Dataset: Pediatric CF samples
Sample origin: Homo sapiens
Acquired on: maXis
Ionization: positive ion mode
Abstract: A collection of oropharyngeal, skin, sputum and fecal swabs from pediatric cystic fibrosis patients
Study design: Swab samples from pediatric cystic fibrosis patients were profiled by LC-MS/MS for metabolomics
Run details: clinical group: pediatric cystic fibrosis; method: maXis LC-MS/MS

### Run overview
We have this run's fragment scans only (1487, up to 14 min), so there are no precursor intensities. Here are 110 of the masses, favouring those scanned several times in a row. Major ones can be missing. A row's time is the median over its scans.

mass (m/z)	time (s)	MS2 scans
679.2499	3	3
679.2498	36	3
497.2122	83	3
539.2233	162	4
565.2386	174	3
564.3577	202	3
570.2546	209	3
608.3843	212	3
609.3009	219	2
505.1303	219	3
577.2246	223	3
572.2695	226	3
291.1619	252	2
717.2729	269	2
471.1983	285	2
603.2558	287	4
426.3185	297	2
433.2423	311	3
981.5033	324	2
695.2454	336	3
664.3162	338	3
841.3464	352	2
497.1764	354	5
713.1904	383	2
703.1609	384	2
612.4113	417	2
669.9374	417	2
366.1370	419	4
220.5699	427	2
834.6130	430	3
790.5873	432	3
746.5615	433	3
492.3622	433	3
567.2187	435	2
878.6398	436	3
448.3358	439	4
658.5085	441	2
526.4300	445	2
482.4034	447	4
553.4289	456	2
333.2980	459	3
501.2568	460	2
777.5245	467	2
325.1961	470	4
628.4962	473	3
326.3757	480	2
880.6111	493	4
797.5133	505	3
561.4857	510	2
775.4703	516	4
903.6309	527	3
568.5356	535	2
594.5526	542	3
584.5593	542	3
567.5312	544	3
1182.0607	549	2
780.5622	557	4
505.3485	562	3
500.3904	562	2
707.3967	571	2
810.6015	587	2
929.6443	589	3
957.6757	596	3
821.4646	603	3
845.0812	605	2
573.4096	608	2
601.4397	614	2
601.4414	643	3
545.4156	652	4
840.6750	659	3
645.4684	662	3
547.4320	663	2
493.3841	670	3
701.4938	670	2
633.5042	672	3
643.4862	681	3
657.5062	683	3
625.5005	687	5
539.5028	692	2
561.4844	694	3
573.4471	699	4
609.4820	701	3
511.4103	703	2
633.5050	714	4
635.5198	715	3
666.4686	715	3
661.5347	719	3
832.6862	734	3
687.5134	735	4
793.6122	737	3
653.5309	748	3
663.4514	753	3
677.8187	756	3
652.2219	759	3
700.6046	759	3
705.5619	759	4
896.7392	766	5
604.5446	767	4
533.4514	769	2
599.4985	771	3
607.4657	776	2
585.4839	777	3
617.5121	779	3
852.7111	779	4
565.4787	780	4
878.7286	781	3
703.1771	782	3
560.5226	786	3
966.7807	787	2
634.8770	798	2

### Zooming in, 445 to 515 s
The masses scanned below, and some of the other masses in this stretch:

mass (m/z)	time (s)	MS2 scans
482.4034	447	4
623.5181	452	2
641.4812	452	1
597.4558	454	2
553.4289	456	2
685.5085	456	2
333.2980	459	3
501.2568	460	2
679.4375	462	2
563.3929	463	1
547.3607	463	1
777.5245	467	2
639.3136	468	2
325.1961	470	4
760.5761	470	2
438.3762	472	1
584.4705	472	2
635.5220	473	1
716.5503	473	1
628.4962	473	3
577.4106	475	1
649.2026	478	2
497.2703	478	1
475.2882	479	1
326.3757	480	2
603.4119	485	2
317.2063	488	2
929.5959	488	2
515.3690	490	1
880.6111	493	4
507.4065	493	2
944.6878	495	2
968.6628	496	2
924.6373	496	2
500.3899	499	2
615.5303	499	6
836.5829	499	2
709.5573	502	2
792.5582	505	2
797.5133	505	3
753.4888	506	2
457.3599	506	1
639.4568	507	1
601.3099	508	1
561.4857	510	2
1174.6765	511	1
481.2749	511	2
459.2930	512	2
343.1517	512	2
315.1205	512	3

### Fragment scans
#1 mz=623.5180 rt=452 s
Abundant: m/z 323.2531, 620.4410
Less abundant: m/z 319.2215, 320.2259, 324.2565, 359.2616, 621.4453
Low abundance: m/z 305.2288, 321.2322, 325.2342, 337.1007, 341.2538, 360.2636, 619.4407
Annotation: The ion is C36H72NaO6+.

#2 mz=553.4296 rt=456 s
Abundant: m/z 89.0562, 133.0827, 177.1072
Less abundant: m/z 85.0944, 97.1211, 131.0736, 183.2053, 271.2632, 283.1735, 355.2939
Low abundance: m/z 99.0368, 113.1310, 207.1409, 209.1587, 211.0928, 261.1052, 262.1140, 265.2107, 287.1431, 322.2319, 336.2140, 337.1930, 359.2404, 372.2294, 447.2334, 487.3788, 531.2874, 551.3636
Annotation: Tentative composition C29H61O9+. Much of the strong signal is not assigned to this ion.

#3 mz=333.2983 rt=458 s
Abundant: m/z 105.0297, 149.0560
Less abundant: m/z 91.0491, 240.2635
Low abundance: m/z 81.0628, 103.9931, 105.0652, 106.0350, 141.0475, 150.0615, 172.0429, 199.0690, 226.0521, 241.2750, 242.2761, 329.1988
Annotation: Tentative composition C19H41O4+. This scan alone may not settle the call. Much of the strong signal is not assigned to this ion.

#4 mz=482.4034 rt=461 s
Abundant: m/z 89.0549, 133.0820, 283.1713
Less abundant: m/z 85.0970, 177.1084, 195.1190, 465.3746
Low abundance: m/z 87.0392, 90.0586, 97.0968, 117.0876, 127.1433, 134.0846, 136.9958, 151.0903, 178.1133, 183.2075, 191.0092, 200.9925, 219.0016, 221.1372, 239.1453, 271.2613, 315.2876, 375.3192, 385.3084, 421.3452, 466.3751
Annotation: The ion is C25H56NO7+. This scan alone may not settle the call. Much of the strong signal is not assigned to this ion.

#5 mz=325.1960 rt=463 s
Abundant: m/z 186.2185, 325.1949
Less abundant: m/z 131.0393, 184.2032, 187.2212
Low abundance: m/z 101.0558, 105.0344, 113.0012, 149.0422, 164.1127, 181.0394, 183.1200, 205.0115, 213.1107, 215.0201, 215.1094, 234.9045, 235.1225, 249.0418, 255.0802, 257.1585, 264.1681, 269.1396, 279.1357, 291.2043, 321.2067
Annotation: Tentative composition C16H30NaO5+. Another ion of the same compound would help confirm this. Much of the strong signal is not assigned to this ion.

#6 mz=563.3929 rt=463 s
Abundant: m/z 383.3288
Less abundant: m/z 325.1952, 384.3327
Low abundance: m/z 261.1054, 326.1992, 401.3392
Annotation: Ion C33H55O7+, likely [M+H]+ of C33H54O7; structure open. Confidence 0.94. Likely class: Steroids and steroid derivatives.

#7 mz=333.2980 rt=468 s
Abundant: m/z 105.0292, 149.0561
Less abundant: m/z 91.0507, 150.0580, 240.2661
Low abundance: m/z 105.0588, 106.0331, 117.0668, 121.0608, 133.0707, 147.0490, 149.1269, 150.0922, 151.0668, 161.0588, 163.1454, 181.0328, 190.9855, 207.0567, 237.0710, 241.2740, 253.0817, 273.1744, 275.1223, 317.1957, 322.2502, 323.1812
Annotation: Tentative composition C19H41O4+. This scan alone may not settle the call. Much of the strong signal is not assigned to this ion.

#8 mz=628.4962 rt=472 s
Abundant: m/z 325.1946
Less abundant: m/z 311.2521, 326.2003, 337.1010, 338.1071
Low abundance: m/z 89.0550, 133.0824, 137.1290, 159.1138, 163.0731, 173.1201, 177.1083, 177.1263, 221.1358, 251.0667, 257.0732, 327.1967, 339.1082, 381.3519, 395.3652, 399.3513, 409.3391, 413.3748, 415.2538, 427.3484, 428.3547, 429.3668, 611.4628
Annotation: Tentative composition C32H70NO10+.

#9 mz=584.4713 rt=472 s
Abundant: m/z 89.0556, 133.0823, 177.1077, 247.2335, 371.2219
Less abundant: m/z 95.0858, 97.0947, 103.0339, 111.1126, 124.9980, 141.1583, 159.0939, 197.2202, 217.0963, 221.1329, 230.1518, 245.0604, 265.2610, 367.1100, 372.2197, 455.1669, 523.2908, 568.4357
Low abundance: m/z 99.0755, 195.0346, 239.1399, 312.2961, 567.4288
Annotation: Ion C30H66NO9+, likely [M+NH4]+ of C30H62O9; structure open. Much of the strong signal is not assigned to this ion.

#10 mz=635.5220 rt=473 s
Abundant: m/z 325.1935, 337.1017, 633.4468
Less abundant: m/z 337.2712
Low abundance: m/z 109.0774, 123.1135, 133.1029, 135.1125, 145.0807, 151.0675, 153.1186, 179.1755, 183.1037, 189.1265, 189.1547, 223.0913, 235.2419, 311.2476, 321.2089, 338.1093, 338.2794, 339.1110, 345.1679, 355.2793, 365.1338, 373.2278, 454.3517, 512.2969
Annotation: Tentative composition C39H71O6+.

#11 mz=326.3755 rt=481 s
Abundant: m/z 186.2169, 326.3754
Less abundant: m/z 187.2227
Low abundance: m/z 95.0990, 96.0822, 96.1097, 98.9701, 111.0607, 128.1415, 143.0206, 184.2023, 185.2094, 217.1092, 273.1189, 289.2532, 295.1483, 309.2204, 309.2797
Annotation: The ion is C22H48N+. This scan alone may not settle the call. Much of the strong signal is not assigned to this ion.

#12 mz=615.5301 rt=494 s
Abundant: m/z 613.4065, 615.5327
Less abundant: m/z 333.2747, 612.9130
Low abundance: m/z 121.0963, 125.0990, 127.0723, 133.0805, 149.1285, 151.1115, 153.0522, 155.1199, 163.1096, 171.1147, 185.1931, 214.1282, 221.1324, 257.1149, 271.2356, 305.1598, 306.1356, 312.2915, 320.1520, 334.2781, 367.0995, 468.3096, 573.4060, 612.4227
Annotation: Small ions: 151.1115 C10H15O+, 121.0963 C4H13N2O2+.

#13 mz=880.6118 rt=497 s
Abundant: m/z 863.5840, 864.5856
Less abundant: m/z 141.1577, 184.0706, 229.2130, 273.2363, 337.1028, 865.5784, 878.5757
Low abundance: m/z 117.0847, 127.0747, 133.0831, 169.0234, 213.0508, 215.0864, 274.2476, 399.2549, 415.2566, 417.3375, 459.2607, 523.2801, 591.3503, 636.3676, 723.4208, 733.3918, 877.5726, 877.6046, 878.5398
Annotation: Mass differences fit NH3 to 863.5840. Small ions: 169.0234 C6H5N2O4+.

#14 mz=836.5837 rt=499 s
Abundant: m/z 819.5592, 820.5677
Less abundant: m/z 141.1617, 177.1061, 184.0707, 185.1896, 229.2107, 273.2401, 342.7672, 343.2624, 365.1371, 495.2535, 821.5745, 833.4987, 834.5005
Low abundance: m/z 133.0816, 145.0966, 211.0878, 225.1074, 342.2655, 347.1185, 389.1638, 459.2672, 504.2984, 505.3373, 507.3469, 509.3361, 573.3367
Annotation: Mass differences fit NH3 to 819.5592. Small ions: 145.0966 C6H13N2O2+.

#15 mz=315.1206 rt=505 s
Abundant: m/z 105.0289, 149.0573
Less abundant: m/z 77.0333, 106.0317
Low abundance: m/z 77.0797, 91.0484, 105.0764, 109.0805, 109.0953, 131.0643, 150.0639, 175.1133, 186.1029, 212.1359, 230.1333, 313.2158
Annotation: The ion is C18H19O5+. This scan alone may not settle the call. Much of the strong signal is not assigned to this ion.

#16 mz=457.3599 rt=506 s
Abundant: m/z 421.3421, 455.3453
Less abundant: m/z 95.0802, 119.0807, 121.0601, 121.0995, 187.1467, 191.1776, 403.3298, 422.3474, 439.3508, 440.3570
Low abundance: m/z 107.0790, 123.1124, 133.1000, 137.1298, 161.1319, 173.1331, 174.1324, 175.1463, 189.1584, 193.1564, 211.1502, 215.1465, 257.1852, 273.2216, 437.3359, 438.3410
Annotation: Mass differences fit H2O to 439.3508, 3 H2O to 403.3298. Ranked ion formulas (unconfirmed): C25H49N2O5+, score 0.58. The first would be C25H48N2O5 as [M+H]+. Under C25H49N2O5+: peaks explained: 421.3421 C25H45N2O3+, 403.3298 C25H43N2O2+, 187.1467 C14H19+.

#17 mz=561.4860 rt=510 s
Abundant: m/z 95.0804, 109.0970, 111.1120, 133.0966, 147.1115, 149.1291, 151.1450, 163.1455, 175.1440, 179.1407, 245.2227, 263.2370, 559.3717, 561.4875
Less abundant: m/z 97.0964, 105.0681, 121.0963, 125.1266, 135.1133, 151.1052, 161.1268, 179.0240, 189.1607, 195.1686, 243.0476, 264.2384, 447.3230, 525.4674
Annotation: Peaks explained: 525.4674 C36H61O2+, 263.2370 C18H31O+. The ion is C36H65O4+. Much of the strong signal is not assigned to this ion.

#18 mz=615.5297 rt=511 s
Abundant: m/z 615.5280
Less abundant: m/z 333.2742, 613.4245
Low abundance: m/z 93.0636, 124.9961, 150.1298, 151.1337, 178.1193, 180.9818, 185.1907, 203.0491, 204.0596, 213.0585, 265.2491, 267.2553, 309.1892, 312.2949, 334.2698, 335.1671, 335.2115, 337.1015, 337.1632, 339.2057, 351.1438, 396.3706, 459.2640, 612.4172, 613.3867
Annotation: Tentative composition C38H72NaO4+.

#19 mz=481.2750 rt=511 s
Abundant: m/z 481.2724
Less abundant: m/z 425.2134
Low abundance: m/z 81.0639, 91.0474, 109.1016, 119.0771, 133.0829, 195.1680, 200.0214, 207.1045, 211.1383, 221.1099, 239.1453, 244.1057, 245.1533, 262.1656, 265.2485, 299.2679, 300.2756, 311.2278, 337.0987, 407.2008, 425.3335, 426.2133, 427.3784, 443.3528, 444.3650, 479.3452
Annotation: Mass differences fit C4H8 to 425.2134. Small ions: 109.1016 C8H13+.

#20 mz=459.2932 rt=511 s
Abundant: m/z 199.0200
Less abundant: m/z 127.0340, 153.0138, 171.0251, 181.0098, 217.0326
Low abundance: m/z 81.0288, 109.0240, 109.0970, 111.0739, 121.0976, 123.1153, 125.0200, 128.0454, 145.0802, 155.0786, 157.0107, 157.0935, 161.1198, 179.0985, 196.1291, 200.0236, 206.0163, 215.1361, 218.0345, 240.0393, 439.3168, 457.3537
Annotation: Tentative composition C24H43O8+. This scan alone may not settle the call. Much of the strong signal is not assigned to this ion.

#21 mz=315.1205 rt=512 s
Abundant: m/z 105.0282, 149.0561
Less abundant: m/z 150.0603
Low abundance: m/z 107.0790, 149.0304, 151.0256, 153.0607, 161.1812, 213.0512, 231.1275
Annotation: The ion is C18H19O5+. This scan alone may not settle the call. Much of the strong signal is not assigned to this ion.

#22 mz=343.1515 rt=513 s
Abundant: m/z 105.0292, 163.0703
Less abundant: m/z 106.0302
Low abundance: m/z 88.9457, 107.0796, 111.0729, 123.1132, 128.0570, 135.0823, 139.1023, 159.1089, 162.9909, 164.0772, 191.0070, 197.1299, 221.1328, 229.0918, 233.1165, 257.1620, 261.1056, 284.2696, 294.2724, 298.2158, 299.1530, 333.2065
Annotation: The ion is C20H23O5+. Much of the strong signal is not assigned to this ion.

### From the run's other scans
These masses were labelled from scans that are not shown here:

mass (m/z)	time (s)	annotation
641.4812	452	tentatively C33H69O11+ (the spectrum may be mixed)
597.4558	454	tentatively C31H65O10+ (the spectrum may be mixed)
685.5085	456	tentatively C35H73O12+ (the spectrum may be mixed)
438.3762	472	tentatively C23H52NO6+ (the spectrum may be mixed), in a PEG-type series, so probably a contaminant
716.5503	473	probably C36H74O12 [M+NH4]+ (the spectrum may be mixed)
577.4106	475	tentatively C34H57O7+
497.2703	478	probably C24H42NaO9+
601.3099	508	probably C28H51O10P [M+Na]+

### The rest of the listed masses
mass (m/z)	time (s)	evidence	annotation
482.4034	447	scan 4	probably C25H56NO7+ (the spectrum may be mixed), in a PEG-type series, so probably a contaminant
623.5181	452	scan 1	probably C36H72NaO6+
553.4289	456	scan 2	tentatively C29H61O9+ (the spectrum may be mixed)
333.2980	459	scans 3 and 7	tentatively C19H41O4+ (the spectrum may be mixed)
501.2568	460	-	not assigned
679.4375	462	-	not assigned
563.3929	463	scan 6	probably C33H54O7 [M+H]+
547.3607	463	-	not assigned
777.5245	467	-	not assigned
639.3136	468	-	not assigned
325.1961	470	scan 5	tentatively C16H30NaO5+ (the spectrum may be mixed)
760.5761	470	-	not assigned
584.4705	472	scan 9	probably C30H62O9 [M+NH4]+ (the spectrum may be mixed)
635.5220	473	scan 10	tentatively C39H71O6+
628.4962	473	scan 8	tentatively C32H70NO10+
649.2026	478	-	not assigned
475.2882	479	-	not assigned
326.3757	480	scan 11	probably C22H48N+ (the spectrum may be mixed)
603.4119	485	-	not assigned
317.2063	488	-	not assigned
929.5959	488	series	probably an ethoxylated polymer, one of a series 44.026 Da apart in neutral mass
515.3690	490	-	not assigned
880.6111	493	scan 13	not assigned
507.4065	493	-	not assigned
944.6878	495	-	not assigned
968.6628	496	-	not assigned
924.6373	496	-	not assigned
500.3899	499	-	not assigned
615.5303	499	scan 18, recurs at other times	tentatively C38H72NaO4+ (perhaps background, or a peak's tail)
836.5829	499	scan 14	not assigned
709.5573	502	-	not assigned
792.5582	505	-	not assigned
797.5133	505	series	probably an ethoxylated polymer, one of a series 44.026 Da apart in neutral mass
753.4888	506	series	probably an ethoxylated polymer, one of a series 44.026 Da apart in neutral mass
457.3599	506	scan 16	not assigned
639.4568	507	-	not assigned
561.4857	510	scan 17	probably C36H65O4+ (the spectrum may be mixed)
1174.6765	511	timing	probably [2M+NH4]+ of the molecule that gives 601.3099 (C28H51O10P)
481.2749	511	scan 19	not assigned
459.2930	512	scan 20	tentatively C24H43O8+ (the spectrum may be mixed)
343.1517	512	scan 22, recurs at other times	probably C20H23O5+ (the spectrum may be mixed) (perhaps background, or a peak's tail)
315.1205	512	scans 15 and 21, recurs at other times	probably C18H19O5+ (the spectrum may be mixed) (perhaps background, or a peak's tail)

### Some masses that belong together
- At 508 s, 2 masses probably come from one molecule, C28H51O10P: 601.3099 [M+Na]+ and 1174.6765 [2M+NH4]+.